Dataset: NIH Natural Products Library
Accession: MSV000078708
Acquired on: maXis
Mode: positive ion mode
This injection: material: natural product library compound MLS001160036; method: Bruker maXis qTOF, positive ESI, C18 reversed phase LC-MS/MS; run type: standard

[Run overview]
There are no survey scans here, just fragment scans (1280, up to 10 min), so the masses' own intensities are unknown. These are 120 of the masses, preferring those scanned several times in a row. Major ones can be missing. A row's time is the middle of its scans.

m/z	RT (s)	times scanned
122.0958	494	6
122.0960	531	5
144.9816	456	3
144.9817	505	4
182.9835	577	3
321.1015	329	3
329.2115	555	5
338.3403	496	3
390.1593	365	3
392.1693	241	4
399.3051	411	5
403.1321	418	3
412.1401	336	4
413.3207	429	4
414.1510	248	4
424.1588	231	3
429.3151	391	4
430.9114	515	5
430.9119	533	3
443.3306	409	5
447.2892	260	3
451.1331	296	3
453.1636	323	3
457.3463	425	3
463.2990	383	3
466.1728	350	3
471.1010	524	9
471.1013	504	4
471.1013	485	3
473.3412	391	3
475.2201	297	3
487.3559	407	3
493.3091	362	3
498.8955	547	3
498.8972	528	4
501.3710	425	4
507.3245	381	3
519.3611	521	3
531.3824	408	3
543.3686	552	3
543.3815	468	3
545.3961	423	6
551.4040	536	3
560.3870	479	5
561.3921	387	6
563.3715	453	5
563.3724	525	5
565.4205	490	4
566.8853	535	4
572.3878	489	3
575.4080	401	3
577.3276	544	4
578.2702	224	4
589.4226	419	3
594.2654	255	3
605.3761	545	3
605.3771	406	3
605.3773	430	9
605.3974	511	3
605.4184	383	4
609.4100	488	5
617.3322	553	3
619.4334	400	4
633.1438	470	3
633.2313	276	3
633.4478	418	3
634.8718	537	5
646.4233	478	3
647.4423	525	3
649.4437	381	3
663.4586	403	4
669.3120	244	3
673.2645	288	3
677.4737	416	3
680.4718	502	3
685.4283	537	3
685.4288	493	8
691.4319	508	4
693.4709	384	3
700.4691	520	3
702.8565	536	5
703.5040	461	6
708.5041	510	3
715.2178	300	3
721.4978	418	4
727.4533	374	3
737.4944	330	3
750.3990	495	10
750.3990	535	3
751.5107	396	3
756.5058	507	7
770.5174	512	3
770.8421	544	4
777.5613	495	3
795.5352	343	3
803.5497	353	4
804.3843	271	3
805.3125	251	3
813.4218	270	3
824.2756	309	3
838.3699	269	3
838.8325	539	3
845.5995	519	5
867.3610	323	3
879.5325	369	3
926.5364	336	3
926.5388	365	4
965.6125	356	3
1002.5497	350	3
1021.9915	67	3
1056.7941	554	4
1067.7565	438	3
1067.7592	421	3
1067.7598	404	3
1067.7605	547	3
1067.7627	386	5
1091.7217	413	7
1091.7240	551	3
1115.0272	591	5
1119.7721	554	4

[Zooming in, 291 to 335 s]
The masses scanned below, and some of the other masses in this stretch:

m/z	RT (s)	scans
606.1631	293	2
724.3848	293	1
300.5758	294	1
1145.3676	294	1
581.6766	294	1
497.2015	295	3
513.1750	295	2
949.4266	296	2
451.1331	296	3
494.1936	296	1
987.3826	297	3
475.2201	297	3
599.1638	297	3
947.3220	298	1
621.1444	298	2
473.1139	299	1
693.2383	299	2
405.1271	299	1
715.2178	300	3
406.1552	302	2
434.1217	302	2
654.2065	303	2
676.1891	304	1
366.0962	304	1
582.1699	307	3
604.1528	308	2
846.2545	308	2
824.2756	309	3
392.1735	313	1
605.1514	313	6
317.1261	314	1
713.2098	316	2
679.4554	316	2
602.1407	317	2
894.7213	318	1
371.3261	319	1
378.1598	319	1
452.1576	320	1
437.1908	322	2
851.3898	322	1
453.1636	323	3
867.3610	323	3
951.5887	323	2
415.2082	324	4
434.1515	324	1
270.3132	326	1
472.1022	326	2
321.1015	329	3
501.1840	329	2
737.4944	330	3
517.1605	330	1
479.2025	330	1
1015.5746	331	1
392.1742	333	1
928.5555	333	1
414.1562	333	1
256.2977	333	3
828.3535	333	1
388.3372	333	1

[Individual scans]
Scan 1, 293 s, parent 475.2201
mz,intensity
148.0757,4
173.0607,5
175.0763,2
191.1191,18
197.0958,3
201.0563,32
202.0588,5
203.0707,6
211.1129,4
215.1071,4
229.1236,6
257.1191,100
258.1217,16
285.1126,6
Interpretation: Best ion formula, uncertain: C28H31N2O5+. Class: Lupin alkaloids.
Peaks: 173.0607: C11H9O2+; 191.1191: C11H15N2O+; 201.0563: C12H9O3+; 203.0707: C12H11O3+; 211.1129: C15H15O+; 215.1071: C14H15O2+; 229.1236: C15H17O2+; 257.1191: C16H17O3+; 285.1126: C17H17O4+ (C11H14N2O lost)

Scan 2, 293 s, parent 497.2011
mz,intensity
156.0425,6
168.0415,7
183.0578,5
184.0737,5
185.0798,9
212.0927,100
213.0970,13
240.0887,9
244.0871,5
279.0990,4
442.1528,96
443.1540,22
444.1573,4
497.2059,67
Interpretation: Likely formula C28H30N2O5 ([M+Na]+, ion C28H30N2NaO5+). Another ion of the same compound would help confirm this.
Peaks: 156.0425: C8H7NNaO+; 168.0415: C9H7NNaO+; 183.0578: C11H7N2O+; 212.0927: C10H14NO4+; 240.0887: C11H14NO5+; 497.2059: C28H30N2NaO5+ (precursor)

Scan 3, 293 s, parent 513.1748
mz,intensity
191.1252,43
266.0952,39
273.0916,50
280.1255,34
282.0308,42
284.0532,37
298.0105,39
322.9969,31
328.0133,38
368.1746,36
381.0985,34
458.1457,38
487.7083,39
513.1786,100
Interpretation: Appears at about the same time as scan 2, and together they fit one molecule, C28H30N2O5, as [M+Na]+ there and [M+K]+ here. The ion is then C28H30KN2O5+.
Peaks: 282.0308: C17H9KNO+; 284.0532: C15H10NO5+; 298.0105: C13H9KNO5+; 513.1786: C28H30KN2O5+ (precursor)

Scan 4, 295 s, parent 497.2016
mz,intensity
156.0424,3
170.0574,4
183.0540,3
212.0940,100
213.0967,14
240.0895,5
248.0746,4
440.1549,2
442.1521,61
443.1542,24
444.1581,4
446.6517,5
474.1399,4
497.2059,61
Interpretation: Best ion formula, uncertain: C28H30N2NaO5+. Another ion of the same compound would help confirm this.
Peaks: 212.0940: C10H14NO4+; 497.2059: C28H30N2NaO5+ (precursor)

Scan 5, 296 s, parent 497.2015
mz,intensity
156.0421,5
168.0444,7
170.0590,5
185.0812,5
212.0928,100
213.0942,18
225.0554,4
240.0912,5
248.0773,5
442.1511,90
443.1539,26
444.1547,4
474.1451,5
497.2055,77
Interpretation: Best ion formula, uncertain: C28H30N2NaO5+. Another ion of the same compound would help confirm this.
Peaks: 156.0421: C8H7NNaO+; 185.0812: C9H13O4+; 212.0928: C10H14NO4+; 497.2055: C28H30N2NaO5+ (precursor)

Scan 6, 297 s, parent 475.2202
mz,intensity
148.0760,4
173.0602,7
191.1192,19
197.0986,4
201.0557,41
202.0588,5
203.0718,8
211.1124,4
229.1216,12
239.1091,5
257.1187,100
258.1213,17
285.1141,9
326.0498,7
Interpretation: Appears at about the same time as scan 2, and the two masses fit one molecule, C28H30N2O5, as [M+Na]+ there and [M+H]+ here. So this ion is probably C28H31N2O5+.
Peaks: 173.0602: C11H9O2+; 191.1192: C11H15N2O+; 201.0557: C12H9O3+; 203.0718: C12H11O3+; 239.1091: C16H15O2+; 257.1187: C16H17O3+; 285.1141: C17H17O4+ (C11H14N2O lost)

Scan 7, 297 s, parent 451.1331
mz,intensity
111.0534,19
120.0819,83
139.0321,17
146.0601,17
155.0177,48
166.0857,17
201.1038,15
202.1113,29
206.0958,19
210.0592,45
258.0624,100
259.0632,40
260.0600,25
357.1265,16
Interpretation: Unassigned.

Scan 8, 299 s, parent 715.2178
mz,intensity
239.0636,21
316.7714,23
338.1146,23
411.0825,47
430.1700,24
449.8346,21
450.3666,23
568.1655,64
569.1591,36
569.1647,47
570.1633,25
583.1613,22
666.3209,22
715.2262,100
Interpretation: Losses from the precursor: C6H10O4 to 569.1647, C6H10O4 to 569.1591.

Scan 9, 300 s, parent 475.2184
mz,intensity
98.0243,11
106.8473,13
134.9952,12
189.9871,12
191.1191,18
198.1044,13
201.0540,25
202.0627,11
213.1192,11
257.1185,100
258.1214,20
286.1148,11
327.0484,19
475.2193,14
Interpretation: Comes out with scan 2, and the two masses fit one molecule, C28H30N2O5, as [M+Na]+ there and [M+H]+ here. [M+H]+ of C28H30N2O5; a weak lead is C=C(C)COc1ccc2c(C)c(CC(=O)N3CC4CC(C3)c3cccc(=O)n3C4)c(=O)oc2c1C or something close to it.
Structure candidates for C28H30N2O5 [M+H]+, most likely first: C=C(C)COc1ccc2c(C)c(CC(=O)N3CC4CC(C3)c3cccc(=O)n3C4)c(=O)oc2c1C 0.07; C=C(C)COc1cc(C)cc2oc(=O)c(CC(=O)N3CC4CC(C3)c3cccc(=O)n3C4)c(C)c12 0.06; not listed 0.87
Peaks: 98.0243: C4H4NO2+; 191.1191: C11H15N2O+; 201.0540: C12H9O3+; 257.1185: C16H17O3+; 475.2193: C28H31N2O5+ (precursor)

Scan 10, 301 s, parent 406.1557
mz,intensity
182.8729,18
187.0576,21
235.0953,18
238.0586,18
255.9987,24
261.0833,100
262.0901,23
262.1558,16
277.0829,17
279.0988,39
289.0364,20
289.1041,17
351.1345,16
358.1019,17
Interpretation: Best ion formula, uncertain: C23H21FN3O3+.
Peaks: 187.0576: C12H8FO+; 261.0833: C17H10FN2+ (C6H11NO3 lost); 289.1041: C20H14FO+ (C3H7N3O2 lost); 358.1019: C21H13FN3O2+

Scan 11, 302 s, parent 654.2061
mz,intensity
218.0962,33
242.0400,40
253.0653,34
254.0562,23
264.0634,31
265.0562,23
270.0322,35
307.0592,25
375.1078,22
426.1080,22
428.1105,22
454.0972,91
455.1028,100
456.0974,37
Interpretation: Formula candidates: C29H36NO16+, score 0.15.

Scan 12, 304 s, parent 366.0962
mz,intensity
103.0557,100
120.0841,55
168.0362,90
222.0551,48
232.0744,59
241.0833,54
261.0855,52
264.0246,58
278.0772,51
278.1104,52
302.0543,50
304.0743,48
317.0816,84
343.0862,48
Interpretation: Formula candidates: C12H20N3O8S+, score 0.13.

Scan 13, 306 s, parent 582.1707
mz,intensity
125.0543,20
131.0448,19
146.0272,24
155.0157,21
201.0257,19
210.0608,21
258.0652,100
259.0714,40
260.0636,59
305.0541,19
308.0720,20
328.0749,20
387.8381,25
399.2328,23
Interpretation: Losses from the precursor: C12H20O10 to 258.0652.

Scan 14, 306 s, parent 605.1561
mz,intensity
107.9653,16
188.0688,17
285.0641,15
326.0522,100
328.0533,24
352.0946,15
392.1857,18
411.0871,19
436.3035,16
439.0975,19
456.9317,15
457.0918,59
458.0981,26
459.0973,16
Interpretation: Formula candidates: C27H29N2O14+, score 0.09. Losses from the precursor: C6H10O4 to 459.0973.

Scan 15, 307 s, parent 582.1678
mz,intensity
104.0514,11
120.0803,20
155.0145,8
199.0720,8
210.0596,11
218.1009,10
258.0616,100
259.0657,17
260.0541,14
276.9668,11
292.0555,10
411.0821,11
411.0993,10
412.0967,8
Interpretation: Losses from the precursor: C12H20O10 to 258.0616.

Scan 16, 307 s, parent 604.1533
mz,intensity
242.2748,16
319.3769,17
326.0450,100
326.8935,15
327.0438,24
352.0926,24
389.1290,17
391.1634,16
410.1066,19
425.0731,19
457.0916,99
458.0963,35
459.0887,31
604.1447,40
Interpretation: Formula candidates: C24H30NO17+, score 0.21.

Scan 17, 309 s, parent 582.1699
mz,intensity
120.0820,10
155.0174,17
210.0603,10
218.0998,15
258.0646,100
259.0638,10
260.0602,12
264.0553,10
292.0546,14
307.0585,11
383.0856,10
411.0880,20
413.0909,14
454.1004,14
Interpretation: Losses from the precursor: C12H20O10 to 258.0646.

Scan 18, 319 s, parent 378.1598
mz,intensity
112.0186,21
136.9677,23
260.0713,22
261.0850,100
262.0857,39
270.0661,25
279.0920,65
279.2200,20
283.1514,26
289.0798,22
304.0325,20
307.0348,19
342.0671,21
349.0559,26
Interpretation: Best ion formula, uncertain: C22H21FN3O2+.
Peaks: 260.0713: C17H10NO2+ (C5H11FN2 lost); 261.0850: C17H10FN2+ (C5H11NO2 lost); 270.0661: C14H9FN3O2+ (C8H12 lost); 283.1514: C19H20FO+ (C3HN3O lost); 289.0798: C18H10FN2O+ (C4H11NO lost)

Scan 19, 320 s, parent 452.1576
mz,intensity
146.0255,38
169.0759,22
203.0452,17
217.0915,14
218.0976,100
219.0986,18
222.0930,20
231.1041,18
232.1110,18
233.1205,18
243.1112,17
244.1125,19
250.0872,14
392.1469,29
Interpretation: Best ion formula, uncertain: C27H22N3O4+.
Structure candidates for C27H21N3O4 [M+H]+, most likely first: Cc1ccc(C2c3[nH]c4ccccc4c3CC3C(=O)N(c4ccccc4C(=O)O)C(=O)N32)cc1 0.21; Cc1cccc(C2c3[nH]c4ccccc4c3CC3C(=O)N(c4ccccc4C(=O)O)C(=O)N32)c1 0.14; Cc1ccccc1C1c2[nH]c3ccccc3c2CC2C(=O)N(c3ccccc3C(=O)O)C(=O)N21 0.10; COC(=O)c1ccccc1N1C(=O)C2Cc3c([nH]c4ccccc34)C(c3ccccc3)N2C1=O 0.08; not listed 0.47
Peaks: 169.0759: C11H9N2+; 203.0452: C10H7N2O3+; 218.0976: C16H12N+; 222.0930: C15H12NO+; 231.1041: C14H15O3+; 243.1112: C14H15N2O2+; 244.1125: C18H14N+; 250.0872: C16H12NO2+

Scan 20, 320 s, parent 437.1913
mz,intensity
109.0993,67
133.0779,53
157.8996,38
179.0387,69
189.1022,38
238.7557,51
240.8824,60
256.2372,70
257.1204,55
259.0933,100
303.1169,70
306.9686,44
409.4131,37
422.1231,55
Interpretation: Best ion formula, uncertain: C24H30NaO6+. This scan alone may not settle the call.

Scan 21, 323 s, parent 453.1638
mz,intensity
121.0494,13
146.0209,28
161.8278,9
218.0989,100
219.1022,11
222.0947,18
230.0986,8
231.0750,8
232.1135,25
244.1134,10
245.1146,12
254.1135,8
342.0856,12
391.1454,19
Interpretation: Best ion formula, uncertain: C28H25N2O2S+. This scan alone may not settle the call.
Structure candidates for C28H24N2O2S [M+H]+, most likely first: COc1ccccc1C1C(=O)C2Cc3c([nH]c4ccccc34)C(c3ccc(C)cc3)N2C1=S 0.24; not listed 0.76
Peaks: 222.0947: C12H16NOS+

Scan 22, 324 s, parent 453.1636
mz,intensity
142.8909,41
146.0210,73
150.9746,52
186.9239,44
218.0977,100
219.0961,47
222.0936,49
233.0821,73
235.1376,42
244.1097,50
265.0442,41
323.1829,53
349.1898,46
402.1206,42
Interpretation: Best ion formula, uncertain: C28H25N2O2S+. This scan alone may not settle the call.
Structure candidates for C28H24N2O2S [M+H]+, most likely first: COc1ccccc1C1C(=O)C2Cc3c([nH]c4ccccc34)C(c3ccc(C)cc3)N2C1=S 0.24; not listed 0.76
Peaks: 218.0977: C16H12N+; 219.0961: C12H15N2S+; 265.0442: C15H9N2OS+ (C13H16O lost); 323.1829: C25H23+ (C3H2N2O2S lost)

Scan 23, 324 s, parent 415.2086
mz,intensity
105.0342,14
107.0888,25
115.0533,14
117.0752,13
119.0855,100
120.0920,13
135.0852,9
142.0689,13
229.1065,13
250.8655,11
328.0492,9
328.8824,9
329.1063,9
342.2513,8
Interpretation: Best ion formula, uncertain: C24H31O6+. This scan alone may not settle the call.
Peaks: 105.0342: C7H5O+; 115.0533: C9H7+; 119.0855: C9H11+; 229.1065: C11H17O5+ (C13H14O lost); 329.1063: C18H17O6+ (C6H14 lost)

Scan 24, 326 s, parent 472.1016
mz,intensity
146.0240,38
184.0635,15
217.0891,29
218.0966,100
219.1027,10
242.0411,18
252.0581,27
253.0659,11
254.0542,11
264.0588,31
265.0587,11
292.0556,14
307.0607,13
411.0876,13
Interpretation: Likely formula C26H18ClN3O4 ([M+H]+, ion C26H19ClN3O4+). Class: Indoles and derivatives.
Structure candidates for C26H18ClN3O4 [M+H]+, most likely first: O=C(O)c1ccccc1N1C(=O)C2Cc3c([nH]c4ccccc34)C(c3cccc(Cl)c3)N2C1=O 0.52; not listed 0.48
Peaks: 254.0542: C13H8N3O3+; 265.0587: C15H9N2O3+; 292.0556: C18H11ClNO+ (C8H8N2O3 lost); 411.0876: C25H16ClN2O2+ (CH3NO2 lost)

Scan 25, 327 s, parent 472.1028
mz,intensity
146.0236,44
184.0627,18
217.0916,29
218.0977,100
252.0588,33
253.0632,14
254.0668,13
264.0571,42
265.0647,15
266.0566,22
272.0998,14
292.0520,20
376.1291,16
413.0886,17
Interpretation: Likely formula C26H18ClN3O4 ([M+H]+, ion C26H19ClN3O4+). Class: Indoles and derivatives.
Structure candidates for C26H18ClN3O4 [M+H]+, most likely first: O=C(O)c1ccccc1N1C(=O)C2Cc3c([nH]c4ccccc34)C(c3cccc(Cl)c3)N2C1=O 0.52; not listed 0.48
Peaks: 218.0977: C16H12N+

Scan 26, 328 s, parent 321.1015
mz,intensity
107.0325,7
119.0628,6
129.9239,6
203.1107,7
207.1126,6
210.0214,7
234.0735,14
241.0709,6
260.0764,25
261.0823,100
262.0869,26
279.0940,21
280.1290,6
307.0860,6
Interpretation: Best ion formula, uncertain: C14H17N4O3S+.
Structure candidates for C14H16N4O3S [M+H]+, most likely first: COC(=O)Cc1[nH]nc2c1C1(CCSCC1)C(C#N)=C(N)O2 0.38; not listed 0.62
Peaks: 119.0628: C4H11N2S+; 207.1126: C11H15N2O2+ (C3H2N2OS lost); 210.0214: C9H8NO3S+ (C5H9N3 lost); 241.0709: C12H9N4O2+; 261.0823: C12H13N4OS+ (C2H4O2 lost); 279.0940: C12H15N4O2S+ (C2H2O lost); 307.0860: C13H15N4O3S+ (CH2 lost)

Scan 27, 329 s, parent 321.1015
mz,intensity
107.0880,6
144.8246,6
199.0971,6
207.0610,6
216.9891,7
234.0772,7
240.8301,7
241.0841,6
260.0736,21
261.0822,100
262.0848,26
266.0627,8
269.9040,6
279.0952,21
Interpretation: Best ion formula, uncertain: C20H14N2NaO+. Another ion of the same compound would help confirm this. Much of the strong signal is not assigned to this ion.

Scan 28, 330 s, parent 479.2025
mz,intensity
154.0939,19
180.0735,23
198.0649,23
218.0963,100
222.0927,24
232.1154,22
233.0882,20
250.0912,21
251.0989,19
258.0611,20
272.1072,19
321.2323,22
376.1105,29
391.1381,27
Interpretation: Formula candidates: C24H35N2O4S2+, score 0.17.

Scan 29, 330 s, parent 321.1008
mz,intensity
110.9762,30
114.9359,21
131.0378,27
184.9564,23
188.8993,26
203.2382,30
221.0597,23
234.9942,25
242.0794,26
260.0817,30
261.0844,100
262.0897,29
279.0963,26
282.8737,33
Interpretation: Best ion formula, uncertain: C20H14N2NaO+. Another ion of the same compound would help confirm this. Much of the strong signal is not assigned to this ion.

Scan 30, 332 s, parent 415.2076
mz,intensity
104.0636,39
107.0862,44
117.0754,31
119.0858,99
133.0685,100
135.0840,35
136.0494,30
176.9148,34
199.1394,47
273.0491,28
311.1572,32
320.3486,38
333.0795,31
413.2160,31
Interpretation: Likely formula C22H32O6 ([M+Na]+, ion C22H32NaO6+). Much of the strong signal is not assigned to this ion.

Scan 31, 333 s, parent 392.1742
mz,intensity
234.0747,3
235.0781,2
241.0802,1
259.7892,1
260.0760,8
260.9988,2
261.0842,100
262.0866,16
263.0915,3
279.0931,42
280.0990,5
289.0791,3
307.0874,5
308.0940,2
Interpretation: Best ion formula, uncertain: C23H23FN3O2+.
Peaks: 261.0842: C17H10FN2+ (C6H13NO2 lost); 307.0874: C18H12FN2O2+ (C5H11N lost)

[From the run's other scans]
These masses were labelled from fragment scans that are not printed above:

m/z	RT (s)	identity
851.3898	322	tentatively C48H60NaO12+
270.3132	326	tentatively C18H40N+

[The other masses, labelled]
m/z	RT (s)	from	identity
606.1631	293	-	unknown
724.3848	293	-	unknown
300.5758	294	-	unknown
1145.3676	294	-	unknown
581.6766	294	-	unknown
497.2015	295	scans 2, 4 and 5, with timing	probably [M+Na]+ of the molecule that gives 475.2201 (C28H30N2O5)
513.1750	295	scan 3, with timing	probably [M+K]+ of the molecule that gives 475.2201 (C28H30N2O5)
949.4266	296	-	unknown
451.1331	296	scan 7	unknown
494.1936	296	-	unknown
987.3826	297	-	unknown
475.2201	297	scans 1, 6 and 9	tentatively C=C(C)COc1ccc2c(C)c(CC(=O)N3CC4CC(C3)c3cccc(=O)n3C4)c(=O)oc2c1C or an isomer, C28H30N2O5 [M+H]+
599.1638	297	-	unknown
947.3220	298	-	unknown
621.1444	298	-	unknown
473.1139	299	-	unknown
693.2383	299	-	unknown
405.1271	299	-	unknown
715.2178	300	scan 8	unknown
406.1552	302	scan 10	tentatively C23H21FN3O3+
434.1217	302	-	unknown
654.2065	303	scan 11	unknown
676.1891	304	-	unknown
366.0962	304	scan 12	unknown
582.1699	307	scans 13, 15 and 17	unknown
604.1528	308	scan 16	unknown
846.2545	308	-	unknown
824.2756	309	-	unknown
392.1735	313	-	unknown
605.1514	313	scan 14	unknown
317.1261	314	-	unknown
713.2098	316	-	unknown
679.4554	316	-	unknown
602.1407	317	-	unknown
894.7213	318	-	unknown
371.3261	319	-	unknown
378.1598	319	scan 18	tentatively C22H21FN3O2+
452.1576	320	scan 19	tentatively C27H22N3O4+
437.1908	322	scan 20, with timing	tentatively C24H30NaO6+, though it may just be [M+2Na-H]+ of the molecule that gives 415.2082 (C22H32O6)
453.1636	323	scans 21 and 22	tentatively C28H25N2O2S+
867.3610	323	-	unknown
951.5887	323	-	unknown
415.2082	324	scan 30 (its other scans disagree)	probably C22H32O6 [M+Na]+ (the spectrum may be mixed)
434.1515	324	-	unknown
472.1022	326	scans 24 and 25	probably C26H18ClN3O4 [M+H]+
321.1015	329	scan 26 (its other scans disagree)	tentatively C14H17N4O3S+
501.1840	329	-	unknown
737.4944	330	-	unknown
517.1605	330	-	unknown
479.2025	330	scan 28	unknown
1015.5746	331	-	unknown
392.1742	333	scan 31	tentatively C23H23FN3O2+
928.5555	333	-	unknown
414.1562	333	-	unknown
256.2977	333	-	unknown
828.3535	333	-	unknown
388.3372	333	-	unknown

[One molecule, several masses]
- At 297 s, 3 masses probably come from one molecule, tentatively C=C(C)COc1ccc2c(C)c(CC(=O)N3CC4CC(C3)c3cccc(=O)n3C4)c(=O)oc2c1C or an isomer (C28H30N2O5): 475.2201 [M+H]+, 497.2015 [M+Na]+ and 513.1750 [M+K]+.